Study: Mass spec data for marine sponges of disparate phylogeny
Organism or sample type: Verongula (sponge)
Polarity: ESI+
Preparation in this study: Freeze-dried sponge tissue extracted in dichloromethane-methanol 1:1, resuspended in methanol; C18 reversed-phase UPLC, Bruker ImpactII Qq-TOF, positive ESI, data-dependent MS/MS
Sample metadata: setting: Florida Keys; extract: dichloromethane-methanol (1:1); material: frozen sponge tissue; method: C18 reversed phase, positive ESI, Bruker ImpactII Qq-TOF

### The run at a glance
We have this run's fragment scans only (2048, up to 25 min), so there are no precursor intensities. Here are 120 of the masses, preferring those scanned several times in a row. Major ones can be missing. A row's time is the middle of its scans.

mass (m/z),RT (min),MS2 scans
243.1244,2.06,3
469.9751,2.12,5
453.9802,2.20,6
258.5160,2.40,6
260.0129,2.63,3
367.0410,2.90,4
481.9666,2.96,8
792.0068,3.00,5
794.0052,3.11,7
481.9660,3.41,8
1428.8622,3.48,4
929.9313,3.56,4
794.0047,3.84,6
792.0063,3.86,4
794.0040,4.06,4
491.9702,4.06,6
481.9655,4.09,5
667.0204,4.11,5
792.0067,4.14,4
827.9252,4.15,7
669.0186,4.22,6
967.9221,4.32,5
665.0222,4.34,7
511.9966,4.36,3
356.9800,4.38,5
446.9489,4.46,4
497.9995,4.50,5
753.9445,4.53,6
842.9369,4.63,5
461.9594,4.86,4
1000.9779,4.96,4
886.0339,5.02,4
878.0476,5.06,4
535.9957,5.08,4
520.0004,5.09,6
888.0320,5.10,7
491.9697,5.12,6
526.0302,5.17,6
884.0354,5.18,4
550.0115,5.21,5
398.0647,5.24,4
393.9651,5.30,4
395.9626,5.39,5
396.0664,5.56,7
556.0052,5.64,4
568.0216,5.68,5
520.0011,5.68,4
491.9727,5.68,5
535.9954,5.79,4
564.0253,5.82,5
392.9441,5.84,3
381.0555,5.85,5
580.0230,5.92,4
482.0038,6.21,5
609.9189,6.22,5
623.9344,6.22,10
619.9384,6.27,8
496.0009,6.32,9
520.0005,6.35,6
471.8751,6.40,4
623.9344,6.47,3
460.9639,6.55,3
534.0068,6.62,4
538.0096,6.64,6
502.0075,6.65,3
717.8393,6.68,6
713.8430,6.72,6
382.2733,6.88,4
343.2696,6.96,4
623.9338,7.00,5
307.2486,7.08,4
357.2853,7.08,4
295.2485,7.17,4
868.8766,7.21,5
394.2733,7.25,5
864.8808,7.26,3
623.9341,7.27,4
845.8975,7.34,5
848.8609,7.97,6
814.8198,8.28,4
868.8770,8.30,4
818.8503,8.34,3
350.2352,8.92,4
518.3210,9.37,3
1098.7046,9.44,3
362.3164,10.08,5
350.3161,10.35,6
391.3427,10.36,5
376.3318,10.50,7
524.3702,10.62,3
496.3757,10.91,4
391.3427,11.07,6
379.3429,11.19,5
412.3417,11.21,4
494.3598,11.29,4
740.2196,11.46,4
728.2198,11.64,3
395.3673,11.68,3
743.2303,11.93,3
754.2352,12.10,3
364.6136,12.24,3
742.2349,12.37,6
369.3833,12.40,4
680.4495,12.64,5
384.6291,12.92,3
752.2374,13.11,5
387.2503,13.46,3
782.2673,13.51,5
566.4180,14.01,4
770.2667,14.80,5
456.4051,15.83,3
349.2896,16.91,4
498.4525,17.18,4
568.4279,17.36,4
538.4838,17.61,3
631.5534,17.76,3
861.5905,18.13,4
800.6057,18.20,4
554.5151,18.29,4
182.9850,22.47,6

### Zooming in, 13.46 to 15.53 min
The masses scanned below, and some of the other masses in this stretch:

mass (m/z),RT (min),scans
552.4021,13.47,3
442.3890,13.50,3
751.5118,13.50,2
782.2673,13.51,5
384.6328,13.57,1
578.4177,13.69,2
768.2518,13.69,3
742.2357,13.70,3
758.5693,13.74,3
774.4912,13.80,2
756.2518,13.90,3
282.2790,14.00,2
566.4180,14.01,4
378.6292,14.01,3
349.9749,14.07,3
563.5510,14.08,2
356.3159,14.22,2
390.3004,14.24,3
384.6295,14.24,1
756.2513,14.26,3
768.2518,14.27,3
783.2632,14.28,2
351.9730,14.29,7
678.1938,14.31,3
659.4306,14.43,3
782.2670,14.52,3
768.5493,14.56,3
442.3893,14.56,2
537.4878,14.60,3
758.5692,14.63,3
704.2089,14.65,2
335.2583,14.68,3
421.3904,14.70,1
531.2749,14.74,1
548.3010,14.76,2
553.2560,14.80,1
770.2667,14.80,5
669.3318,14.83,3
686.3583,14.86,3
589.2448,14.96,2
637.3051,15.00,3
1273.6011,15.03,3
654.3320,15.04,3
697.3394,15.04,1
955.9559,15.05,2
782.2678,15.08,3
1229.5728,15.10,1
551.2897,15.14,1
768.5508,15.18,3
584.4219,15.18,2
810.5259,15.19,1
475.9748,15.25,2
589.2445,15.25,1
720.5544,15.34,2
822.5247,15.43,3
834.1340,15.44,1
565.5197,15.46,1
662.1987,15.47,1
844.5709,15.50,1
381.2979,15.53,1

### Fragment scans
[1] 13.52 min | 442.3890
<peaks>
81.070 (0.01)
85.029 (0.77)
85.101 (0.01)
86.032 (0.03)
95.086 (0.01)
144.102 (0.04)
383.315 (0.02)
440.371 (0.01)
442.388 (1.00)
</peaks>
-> acylcarnitine; CAR 19:0; C26H51NO4; [M+H]+. Branching and the place of the chain on the backbone are not determined.
Peak formulas, by exact mass:
- 442.388 = C26H52NO4+ precursor
- 144.102 = C7H14NO2+
- 85.029 = C4H5O2+

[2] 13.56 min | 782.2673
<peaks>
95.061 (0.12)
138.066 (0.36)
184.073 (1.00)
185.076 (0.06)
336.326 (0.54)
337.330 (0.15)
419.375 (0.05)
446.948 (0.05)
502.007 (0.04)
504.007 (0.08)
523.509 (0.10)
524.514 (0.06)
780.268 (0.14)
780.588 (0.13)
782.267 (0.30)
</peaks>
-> Small ions: 138.066 C6H8N3O+, 95.061 C5H7N2+.

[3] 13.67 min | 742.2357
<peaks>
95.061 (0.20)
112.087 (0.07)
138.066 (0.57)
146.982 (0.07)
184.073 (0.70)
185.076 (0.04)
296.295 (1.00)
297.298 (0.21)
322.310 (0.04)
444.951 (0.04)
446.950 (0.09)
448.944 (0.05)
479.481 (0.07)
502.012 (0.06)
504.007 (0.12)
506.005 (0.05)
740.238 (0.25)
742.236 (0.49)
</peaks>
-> Small ions: 138.066 C6H8N3O+, 112.087 C5H10N3+, 95.061 C5H7N2+.

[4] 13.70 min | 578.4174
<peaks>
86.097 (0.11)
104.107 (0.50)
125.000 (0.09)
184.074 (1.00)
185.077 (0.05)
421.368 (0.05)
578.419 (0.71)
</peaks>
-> Lipid: LPC 22:1 (C30H60NO7P, [M+H]+).
Peak formulas, by exact mass:
- 578.419 = C30H61NO7P+ precursor
- 421.368 = C27H49O3+
- 184.074 = C5H15NO4P+
- 125.000 = C2H6O4P+
- 104.107 = C5H14NO+
- 86.097 = C5H12N+

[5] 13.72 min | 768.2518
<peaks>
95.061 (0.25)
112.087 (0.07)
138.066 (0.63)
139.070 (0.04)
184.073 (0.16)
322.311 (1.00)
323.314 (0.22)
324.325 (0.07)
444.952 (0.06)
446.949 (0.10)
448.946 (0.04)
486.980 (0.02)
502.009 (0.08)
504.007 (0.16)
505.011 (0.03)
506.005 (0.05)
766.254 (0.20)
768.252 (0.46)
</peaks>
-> Small ions: 138.066 C6H8N3O+, 112.087 C5H10N3+, 95.061 C5H7N2+.

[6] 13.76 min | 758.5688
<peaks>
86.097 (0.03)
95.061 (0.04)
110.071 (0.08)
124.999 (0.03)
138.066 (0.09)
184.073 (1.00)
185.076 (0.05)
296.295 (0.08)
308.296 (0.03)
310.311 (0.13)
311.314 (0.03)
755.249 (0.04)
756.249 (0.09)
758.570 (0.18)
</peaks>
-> PC 34:2, C42H80NO8P, [M+H]+; phosphatidylcholine by its class-specific fragments.
Peak formulas, by exact mass:
- 758.570 = C42H81NO8P+ precursor
- 310.311 = C20H40NO+
- 296.295 = C19H38NO+
- 184.073 = C5H15NO4P+

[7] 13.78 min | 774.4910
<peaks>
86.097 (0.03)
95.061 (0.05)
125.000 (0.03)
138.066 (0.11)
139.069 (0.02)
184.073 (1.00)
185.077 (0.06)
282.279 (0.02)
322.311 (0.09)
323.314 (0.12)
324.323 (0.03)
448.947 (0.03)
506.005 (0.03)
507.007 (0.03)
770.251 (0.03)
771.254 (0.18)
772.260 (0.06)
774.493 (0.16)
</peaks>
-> Small ions: 138.066 C6H8N3O+, 95.061 C5H7N2+.

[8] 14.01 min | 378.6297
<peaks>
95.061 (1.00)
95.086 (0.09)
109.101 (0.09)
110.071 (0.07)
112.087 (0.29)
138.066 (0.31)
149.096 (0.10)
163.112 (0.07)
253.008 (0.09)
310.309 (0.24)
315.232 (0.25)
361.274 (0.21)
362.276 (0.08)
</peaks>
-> Small ions: 149.096 C10H13O+, 138.066 C6H8N3O+, 112.087 C5H10N3+, 110.071 C5H8N3+, 109.101 C8H13+, 95.086 C7H11+, 95.061 C5H7N2+.

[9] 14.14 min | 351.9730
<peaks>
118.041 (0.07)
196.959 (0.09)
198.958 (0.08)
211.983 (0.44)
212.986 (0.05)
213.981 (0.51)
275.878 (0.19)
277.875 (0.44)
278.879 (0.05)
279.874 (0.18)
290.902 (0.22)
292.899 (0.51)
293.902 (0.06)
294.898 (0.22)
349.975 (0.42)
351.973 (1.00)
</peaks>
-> Likely inorganic or metal-containing ion.

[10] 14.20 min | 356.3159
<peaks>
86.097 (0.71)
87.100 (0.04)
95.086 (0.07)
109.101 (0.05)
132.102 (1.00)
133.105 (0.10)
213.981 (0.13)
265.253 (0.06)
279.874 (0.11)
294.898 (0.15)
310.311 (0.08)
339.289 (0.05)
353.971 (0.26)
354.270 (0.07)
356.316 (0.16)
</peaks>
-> C21H41NO3, [M+H]+: CCCCCCCCCCCCCCC(=O)NC(CC(C)C)C(=O)O or an isomer (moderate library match). Chain, branch and double-bond positions are not determined.
Peak formulas, by exact mass:
- 356.316 = C21H42NO3+ precursor
- 132.102 = C6H14NO2+
- 109.101 = C8H13+
- 95.086 = C7H11+
- 86.097 = C5H12N+

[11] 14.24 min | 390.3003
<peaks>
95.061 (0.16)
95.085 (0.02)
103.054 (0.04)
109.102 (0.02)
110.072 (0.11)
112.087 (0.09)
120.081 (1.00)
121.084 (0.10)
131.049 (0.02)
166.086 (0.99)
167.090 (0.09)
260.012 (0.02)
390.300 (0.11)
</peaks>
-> [M+H]+, C24H39NO3, CCCCCCCCCCCCCCC(=O)NC(Cc1ccccc1)C(=O)O, Phe-C15:0 [level 2] Chain, branch and double-bond positions are not determined.
Peak formulas, by exact mass:
- 390.300 = C24H40NO3+ precursor
- 166.086 = C9H12NO2+
- 131.049 = C9H7O+
- 120.081 = C8H10N+
- 109.102 = C8H13+
- 103.054 = C8H7+
- 95.085 = C7H11+

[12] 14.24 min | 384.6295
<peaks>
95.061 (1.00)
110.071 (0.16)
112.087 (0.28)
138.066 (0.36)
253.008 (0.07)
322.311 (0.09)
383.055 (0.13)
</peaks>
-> Small ions: 138.066 C6H8N3O+, 110.071 C5H8N3+, 95.061 C5H7N2+. Possible markers: 110.071 (histidine immonium).

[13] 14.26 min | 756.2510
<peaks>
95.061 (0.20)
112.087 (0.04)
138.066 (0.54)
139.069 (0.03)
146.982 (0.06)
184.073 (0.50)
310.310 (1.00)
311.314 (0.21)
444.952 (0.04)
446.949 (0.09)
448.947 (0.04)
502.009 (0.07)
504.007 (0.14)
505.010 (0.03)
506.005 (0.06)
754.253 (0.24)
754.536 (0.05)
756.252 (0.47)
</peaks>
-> Small ions: 138.066 C6H8N3O+, 95.061 C5H7N2+.

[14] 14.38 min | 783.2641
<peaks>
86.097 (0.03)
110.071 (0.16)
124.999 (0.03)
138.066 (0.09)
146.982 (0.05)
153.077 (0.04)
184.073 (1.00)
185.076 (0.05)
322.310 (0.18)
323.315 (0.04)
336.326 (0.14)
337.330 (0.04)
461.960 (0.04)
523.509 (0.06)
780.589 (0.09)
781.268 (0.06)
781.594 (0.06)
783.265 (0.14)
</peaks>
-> Small ions: 138.066 C6H8N3O+, 110.071 C5H8N3+. Possible markers: 110.071 (histidine immonium).

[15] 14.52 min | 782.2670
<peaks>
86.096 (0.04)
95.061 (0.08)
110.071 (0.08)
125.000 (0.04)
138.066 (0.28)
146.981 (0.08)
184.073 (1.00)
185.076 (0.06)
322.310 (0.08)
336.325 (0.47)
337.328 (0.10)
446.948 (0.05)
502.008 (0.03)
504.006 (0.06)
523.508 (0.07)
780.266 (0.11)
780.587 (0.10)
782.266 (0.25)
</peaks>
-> Small ions: 138.066 C6H8N3O+, 110.071 C5H8N3+, 95.061 C5H7N2+.

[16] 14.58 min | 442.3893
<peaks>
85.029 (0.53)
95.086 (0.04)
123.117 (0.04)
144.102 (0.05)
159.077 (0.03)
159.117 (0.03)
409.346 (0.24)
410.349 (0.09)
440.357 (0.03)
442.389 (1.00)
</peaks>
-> Tentative composition C26H52NO4+. Class: Fatty Acyls.
Peak formulas, by exact mass:
- 442.389 = C26H52NO4+ precursor
- 159.117 = C12H15+
- 144.102 = C7H14NO2+
- 123.117 = C9H15+
- 95.086 = C7H11+
- 85.029 = C4H5O2+

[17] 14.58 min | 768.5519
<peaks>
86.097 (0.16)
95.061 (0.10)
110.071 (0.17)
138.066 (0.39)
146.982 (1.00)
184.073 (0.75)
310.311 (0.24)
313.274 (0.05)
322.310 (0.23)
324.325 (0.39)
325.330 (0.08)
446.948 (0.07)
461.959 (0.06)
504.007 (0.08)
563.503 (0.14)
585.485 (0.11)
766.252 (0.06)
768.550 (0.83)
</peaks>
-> Likely the lipid PC 33:1 (C41H80NO8P, [M+Na]+).
Peak formulas, by exact mass:
- 768.550 = C41H80NNaO8P+ precursor
- 585.485 = C36H66NaO4+
- 324.325 = C21H42NO+
- 322.310 = C21H40NO+
- 313.274 = C19H37O3+
- 310.311 = C20H40NO+
- 146.982 = C2H5NaO4P+
- 86.097 = C5H12N+

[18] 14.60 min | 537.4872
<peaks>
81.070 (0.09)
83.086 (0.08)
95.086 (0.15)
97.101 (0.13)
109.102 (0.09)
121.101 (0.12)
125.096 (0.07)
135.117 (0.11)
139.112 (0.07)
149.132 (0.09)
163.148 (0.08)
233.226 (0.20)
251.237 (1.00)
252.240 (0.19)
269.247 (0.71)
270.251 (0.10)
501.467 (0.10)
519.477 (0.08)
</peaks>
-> The ion is C34H65O4+. Class: Fatty Acyls.
Peak formulas, by exact mass:
- 519.477 = C34H63O3+ (loss of H2O)
- 501.467 = C34H61O2+ (loss of 2 H2O)
- 269.247 = C17H33O2+
- 251.237 = C17H31O+
- 233.226 = C17H29+
- 163.148 = C12H19+
- 149.132 = C11H17+
- 139.112 = C9H15O+
- 135.117 = C10H15+
- 125.096 = C8H13O+
- 121.101 = C9H13+
- 109.102 = C8H13+
- 97.101 = C7H13+
- 95.086 = C7H11+
- 83.086 = C6H11+
- 81.070 = C6H9+

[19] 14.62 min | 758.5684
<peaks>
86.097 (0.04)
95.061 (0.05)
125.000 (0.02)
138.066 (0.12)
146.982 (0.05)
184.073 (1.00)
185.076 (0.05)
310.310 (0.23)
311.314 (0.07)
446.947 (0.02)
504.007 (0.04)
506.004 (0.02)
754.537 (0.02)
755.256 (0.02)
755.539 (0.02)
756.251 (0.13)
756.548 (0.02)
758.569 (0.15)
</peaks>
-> Ion C42H81NO8P+, likely [M+H]+ of C42H80NO8P; structure open. Class: Glycerophospholipids.
Peak formulas, by exact mass:
- 758.569 = C42H81NO8P+ precursor
- 310.310 = C20H40NO+
- 184.073 = C5H15NO4P+

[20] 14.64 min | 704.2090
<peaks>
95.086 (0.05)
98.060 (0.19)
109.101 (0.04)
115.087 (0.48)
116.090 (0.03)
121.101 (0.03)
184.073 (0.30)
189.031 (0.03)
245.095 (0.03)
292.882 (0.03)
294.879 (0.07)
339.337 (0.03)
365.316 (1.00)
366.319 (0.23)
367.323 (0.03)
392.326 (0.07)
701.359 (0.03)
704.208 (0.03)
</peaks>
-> Small ions: 115.087 C5H11N2O+, 98.060 C5H8NO+.

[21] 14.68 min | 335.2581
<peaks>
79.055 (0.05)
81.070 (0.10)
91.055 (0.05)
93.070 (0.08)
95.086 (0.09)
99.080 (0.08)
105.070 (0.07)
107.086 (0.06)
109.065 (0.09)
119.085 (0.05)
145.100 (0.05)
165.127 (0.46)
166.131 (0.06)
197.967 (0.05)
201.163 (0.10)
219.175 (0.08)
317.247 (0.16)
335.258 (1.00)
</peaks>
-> The ion is C21H35O3+.
Peak formulas, by exact mass:
- 335.258 = C21H35O3+ precursor
- 317.247 = C21H33O2+ (loss of H2O)
- 219.175 = C15H23O+
- 201.163 = C15H21+
- 165.127 = C11H17O+
- 119.085 = C9H11+
- 109.065 = C7H9O+
- 107.086 = C8H11+
- 105.070 = C8H9+
- 99.080 = C6H11O+
- 95.086 = C7H11+
- 93.070 = C7H9+
- 91.055 = C7H7+
- 81.070 = C6H9+
- 79.055 = C6H7+

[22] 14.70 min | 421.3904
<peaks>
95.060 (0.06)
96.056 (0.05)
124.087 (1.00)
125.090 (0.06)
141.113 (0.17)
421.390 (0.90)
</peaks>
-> Tentative composition C25H49N4O+.
Peak formulas, by exact mass:
- 421.390 = C25H49N4O+ precursor
- 141.113 = C6H13N4+
- 124.087 = C6H10N3+
- 96.056 = C4H6N3+
- 95.060 = C5H7N2+

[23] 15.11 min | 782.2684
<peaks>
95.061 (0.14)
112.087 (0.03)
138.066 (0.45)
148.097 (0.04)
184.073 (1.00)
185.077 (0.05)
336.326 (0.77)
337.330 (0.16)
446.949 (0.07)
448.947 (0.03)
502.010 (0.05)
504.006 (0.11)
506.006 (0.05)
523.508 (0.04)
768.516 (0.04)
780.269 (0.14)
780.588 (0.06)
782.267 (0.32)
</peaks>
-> Small ions: 138.066 C6H8N3O+, 95.061 C5H7N2+.

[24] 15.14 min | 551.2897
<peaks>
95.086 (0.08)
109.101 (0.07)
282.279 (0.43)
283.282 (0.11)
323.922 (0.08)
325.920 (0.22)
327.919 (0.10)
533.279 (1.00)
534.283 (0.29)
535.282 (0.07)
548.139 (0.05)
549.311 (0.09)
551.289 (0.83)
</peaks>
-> Formula candidates: C35H39N2O4+, score 0.78. If right, neutral C35H38N2O4, [M+H]+. Assuming C35H39N2O4+: fragment formulas: 533.279 C35H37N2O3+, 109.101 C8H13+, 95.086 C7H11+. Mass differences fit H2O to 533.279.

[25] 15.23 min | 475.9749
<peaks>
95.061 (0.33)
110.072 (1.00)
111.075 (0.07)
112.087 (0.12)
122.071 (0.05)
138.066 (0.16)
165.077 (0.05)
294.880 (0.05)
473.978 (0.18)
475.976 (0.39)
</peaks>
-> Small ions: 138.066 C6H8N3O+, 122.071 C6H8N3+, 95.061 C5H7N2+.

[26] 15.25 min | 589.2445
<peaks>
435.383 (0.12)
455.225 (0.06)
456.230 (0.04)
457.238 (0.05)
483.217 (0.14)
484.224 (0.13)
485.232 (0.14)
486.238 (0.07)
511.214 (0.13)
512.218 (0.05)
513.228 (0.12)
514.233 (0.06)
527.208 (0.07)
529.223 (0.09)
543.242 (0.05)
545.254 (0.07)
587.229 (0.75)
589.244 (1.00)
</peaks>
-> Tentative composition C35H33N4O5+.

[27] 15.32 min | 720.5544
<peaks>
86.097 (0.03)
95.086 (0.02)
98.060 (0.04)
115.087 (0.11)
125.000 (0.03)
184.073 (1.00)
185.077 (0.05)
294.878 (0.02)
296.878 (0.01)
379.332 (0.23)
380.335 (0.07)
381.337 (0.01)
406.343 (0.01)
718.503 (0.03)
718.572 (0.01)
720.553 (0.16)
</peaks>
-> Lipid: PC 31:0 (C39H78NO8P, [M+H]+).
Peak formulas, by exact mass:
- 720.553 = C39H79NO8P+ precursor
- 184.073 = C5H15NO4P+

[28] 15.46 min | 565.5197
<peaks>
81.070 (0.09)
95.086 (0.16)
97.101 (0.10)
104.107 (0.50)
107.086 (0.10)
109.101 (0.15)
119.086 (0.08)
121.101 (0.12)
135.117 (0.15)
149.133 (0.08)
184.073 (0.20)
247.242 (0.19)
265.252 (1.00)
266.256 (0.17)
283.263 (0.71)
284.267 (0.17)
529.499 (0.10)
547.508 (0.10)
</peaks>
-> The ion is C36H69O4+.
Peak formulas, by exact mass:
- 547.508 = C36H67O3+ (loss of H2O)
- 529.499 = C36H65O2+ (loss of 2 H2O)
- 283.263 = C18H35O2+
- 265.252 = C18H33O+
- 247.242 = C18H31+
- 149.133 = C11H17+
- 135.117 = C10H15+
- 121.101 = C9H13+
- 119.086 = C9H11+
- 109.101 = C8H13+
- 107.086 = C8H11+
- 97.101 = C7H13+
- 95.086 = C7H11+
- 81.070 = C6H9+

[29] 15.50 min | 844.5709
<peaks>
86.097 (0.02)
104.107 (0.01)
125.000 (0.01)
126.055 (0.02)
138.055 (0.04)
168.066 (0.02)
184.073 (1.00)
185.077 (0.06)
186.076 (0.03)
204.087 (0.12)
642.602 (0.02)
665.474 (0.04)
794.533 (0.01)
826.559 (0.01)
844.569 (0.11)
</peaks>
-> Tentative composition C45H83NO11P+.
Peak formulas, by exact mass:
- 844.569 = C45H83NO11P+ precursor
- 665.474 = C35H70O9P+
- 204.087 = C8H14NO5+
- 184.073 = C5H15NO4P+

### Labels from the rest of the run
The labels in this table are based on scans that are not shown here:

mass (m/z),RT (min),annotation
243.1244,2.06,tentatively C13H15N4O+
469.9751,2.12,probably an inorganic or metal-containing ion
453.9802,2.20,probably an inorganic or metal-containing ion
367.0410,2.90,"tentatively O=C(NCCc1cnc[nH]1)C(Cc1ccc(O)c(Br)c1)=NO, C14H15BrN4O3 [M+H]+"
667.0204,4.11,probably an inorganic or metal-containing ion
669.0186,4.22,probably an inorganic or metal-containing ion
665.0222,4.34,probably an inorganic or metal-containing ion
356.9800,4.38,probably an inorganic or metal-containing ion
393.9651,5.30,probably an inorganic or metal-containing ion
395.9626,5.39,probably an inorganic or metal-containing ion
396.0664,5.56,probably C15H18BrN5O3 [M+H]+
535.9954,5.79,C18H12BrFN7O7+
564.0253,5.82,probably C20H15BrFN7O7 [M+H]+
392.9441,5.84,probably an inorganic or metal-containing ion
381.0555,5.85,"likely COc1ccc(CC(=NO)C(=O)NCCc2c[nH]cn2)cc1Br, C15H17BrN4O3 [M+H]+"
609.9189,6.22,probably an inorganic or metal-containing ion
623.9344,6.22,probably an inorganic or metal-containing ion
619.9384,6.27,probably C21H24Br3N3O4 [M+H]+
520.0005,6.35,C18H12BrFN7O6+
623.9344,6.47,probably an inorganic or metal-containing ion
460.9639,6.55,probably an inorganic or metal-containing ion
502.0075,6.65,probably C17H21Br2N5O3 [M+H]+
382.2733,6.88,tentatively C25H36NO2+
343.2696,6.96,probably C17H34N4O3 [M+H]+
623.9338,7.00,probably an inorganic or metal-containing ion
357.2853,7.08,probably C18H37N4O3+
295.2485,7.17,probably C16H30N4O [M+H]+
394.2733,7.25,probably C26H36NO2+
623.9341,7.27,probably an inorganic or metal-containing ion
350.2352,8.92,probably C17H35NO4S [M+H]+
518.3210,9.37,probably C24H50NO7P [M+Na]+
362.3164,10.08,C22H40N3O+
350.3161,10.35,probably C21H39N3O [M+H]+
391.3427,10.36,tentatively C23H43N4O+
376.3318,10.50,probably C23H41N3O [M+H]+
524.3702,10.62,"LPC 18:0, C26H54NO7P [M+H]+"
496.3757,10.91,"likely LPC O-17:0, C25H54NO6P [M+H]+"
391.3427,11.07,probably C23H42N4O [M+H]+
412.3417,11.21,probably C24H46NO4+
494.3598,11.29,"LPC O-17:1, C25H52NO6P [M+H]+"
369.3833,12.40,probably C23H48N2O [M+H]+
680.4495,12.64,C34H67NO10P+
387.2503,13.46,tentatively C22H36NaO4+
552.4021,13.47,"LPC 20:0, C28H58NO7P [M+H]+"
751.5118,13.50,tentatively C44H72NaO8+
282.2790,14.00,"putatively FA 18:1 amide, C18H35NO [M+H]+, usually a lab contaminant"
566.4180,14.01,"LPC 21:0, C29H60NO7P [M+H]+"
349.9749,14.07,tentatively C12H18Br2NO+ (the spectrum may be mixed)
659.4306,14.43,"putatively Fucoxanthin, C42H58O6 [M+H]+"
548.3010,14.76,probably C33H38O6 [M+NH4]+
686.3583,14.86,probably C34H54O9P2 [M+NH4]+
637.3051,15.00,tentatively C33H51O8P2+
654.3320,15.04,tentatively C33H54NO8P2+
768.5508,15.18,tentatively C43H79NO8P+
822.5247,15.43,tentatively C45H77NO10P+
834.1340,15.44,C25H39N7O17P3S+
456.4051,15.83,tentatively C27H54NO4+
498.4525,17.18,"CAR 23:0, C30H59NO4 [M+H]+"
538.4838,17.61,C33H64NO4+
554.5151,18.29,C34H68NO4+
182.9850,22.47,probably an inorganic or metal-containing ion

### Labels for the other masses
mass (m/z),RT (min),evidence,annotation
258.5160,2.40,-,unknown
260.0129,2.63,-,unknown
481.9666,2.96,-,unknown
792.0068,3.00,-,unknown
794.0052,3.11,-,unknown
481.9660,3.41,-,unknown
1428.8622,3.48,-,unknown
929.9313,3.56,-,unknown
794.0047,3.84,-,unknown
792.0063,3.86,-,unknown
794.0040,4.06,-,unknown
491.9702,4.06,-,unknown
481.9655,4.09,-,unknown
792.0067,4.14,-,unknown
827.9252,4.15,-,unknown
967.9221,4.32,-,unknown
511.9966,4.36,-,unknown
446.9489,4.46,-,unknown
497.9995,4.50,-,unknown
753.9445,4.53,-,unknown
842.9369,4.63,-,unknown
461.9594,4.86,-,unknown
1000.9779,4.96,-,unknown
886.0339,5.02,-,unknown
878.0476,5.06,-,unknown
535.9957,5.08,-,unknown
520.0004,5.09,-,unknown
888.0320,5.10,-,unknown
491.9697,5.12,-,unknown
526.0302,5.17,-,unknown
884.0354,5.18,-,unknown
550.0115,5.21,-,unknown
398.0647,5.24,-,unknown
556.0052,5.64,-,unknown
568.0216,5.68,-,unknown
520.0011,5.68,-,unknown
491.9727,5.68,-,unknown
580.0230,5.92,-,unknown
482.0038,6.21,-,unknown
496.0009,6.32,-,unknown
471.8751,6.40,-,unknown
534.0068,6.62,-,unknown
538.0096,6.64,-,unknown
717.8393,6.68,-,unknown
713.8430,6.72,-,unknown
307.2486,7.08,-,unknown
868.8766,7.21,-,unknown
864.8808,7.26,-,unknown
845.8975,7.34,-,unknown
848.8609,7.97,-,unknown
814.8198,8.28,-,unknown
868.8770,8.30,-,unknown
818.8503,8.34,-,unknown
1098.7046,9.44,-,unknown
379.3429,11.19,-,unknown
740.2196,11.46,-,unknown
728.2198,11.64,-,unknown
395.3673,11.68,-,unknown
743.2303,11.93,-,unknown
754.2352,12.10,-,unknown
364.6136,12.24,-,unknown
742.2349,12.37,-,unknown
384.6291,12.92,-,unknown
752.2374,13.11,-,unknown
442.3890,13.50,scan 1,"CAR 19:0, C26H51NO4 [M+H]+"
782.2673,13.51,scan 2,unknown
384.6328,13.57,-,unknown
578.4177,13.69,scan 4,"LPC 22:1, C30H60NO7P [M+H]+"
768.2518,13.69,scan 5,unknown
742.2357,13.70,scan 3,unknown
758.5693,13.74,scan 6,"PC 34:2, C42H80NO8P [M+H]+"
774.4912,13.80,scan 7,unknown
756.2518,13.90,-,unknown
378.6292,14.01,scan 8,unknown
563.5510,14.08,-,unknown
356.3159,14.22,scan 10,"tentatively CCCCCCCCCCCCCCC(=O)NC(CC(C)C)C(=O)O or an isomer, C21H41NO3 [M+H]+"
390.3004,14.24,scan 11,"putatively Phe-C15:0 or an isomer, C24H39NO3 [M+H]+"
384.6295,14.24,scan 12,unknown
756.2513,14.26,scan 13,unknown
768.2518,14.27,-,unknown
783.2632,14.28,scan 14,unknown
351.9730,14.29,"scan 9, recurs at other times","probably an inorganic or metal-containing ion (perhaps background, or a peak's tail)"
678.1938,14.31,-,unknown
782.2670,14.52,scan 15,unknown
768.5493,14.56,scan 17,"likely PC 33:1, C41H80NO8P [M+Na]+"
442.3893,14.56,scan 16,tentatively C26H52NO4+
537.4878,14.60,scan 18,C34H65O4+
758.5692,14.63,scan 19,probably C42H80NO8P [M+H]+
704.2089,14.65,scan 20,unknown
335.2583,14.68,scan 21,C21H35O3+
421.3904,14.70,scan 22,tentatively C25H49N4O+
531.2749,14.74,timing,probably [M+H]+ of the molecule that gives 548.3010 (C33H38O6)
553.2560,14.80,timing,probably [M+Na]+ of the molecule that gives 548.3010 (C33H38O6)
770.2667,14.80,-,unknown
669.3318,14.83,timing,probably [M+H]+ of the molecule that gives 686.3583 (C34H54O9P2)
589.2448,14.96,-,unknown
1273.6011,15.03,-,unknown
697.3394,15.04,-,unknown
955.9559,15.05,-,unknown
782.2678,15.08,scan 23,unknown
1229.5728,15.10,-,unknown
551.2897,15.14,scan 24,unknown
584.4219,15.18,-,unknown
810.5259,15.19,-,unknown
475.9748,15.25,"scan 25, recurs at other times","unknown (perhaps background, or a peak's tail)"
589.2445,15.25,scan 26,tentatively C35H33N4O5+
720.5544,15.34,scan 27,"PC 31:0, C39H78NO8P [M+H]+"
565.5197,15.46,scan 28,C36H69O4+
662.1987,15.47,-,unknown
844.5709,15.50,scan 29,tentatively C45H83NO11P+
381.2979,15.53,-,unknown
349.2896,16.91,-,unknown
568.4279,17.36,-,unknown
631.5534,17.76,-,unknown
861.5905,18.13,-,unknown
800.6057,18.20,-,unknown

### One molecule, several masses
- At 14.76 min, 3 masses probably come from one molecule, C33H38O6: 548.3010 [M+NH4]+, 531.2749 [M+H]+ and 553.2560 [M+Na]+.
- At 14.86 min, 2 masses probably come from one molecule, C34H54O9P2: 686.3583 [M+NH4]+ and 669.3318 [M+H]+.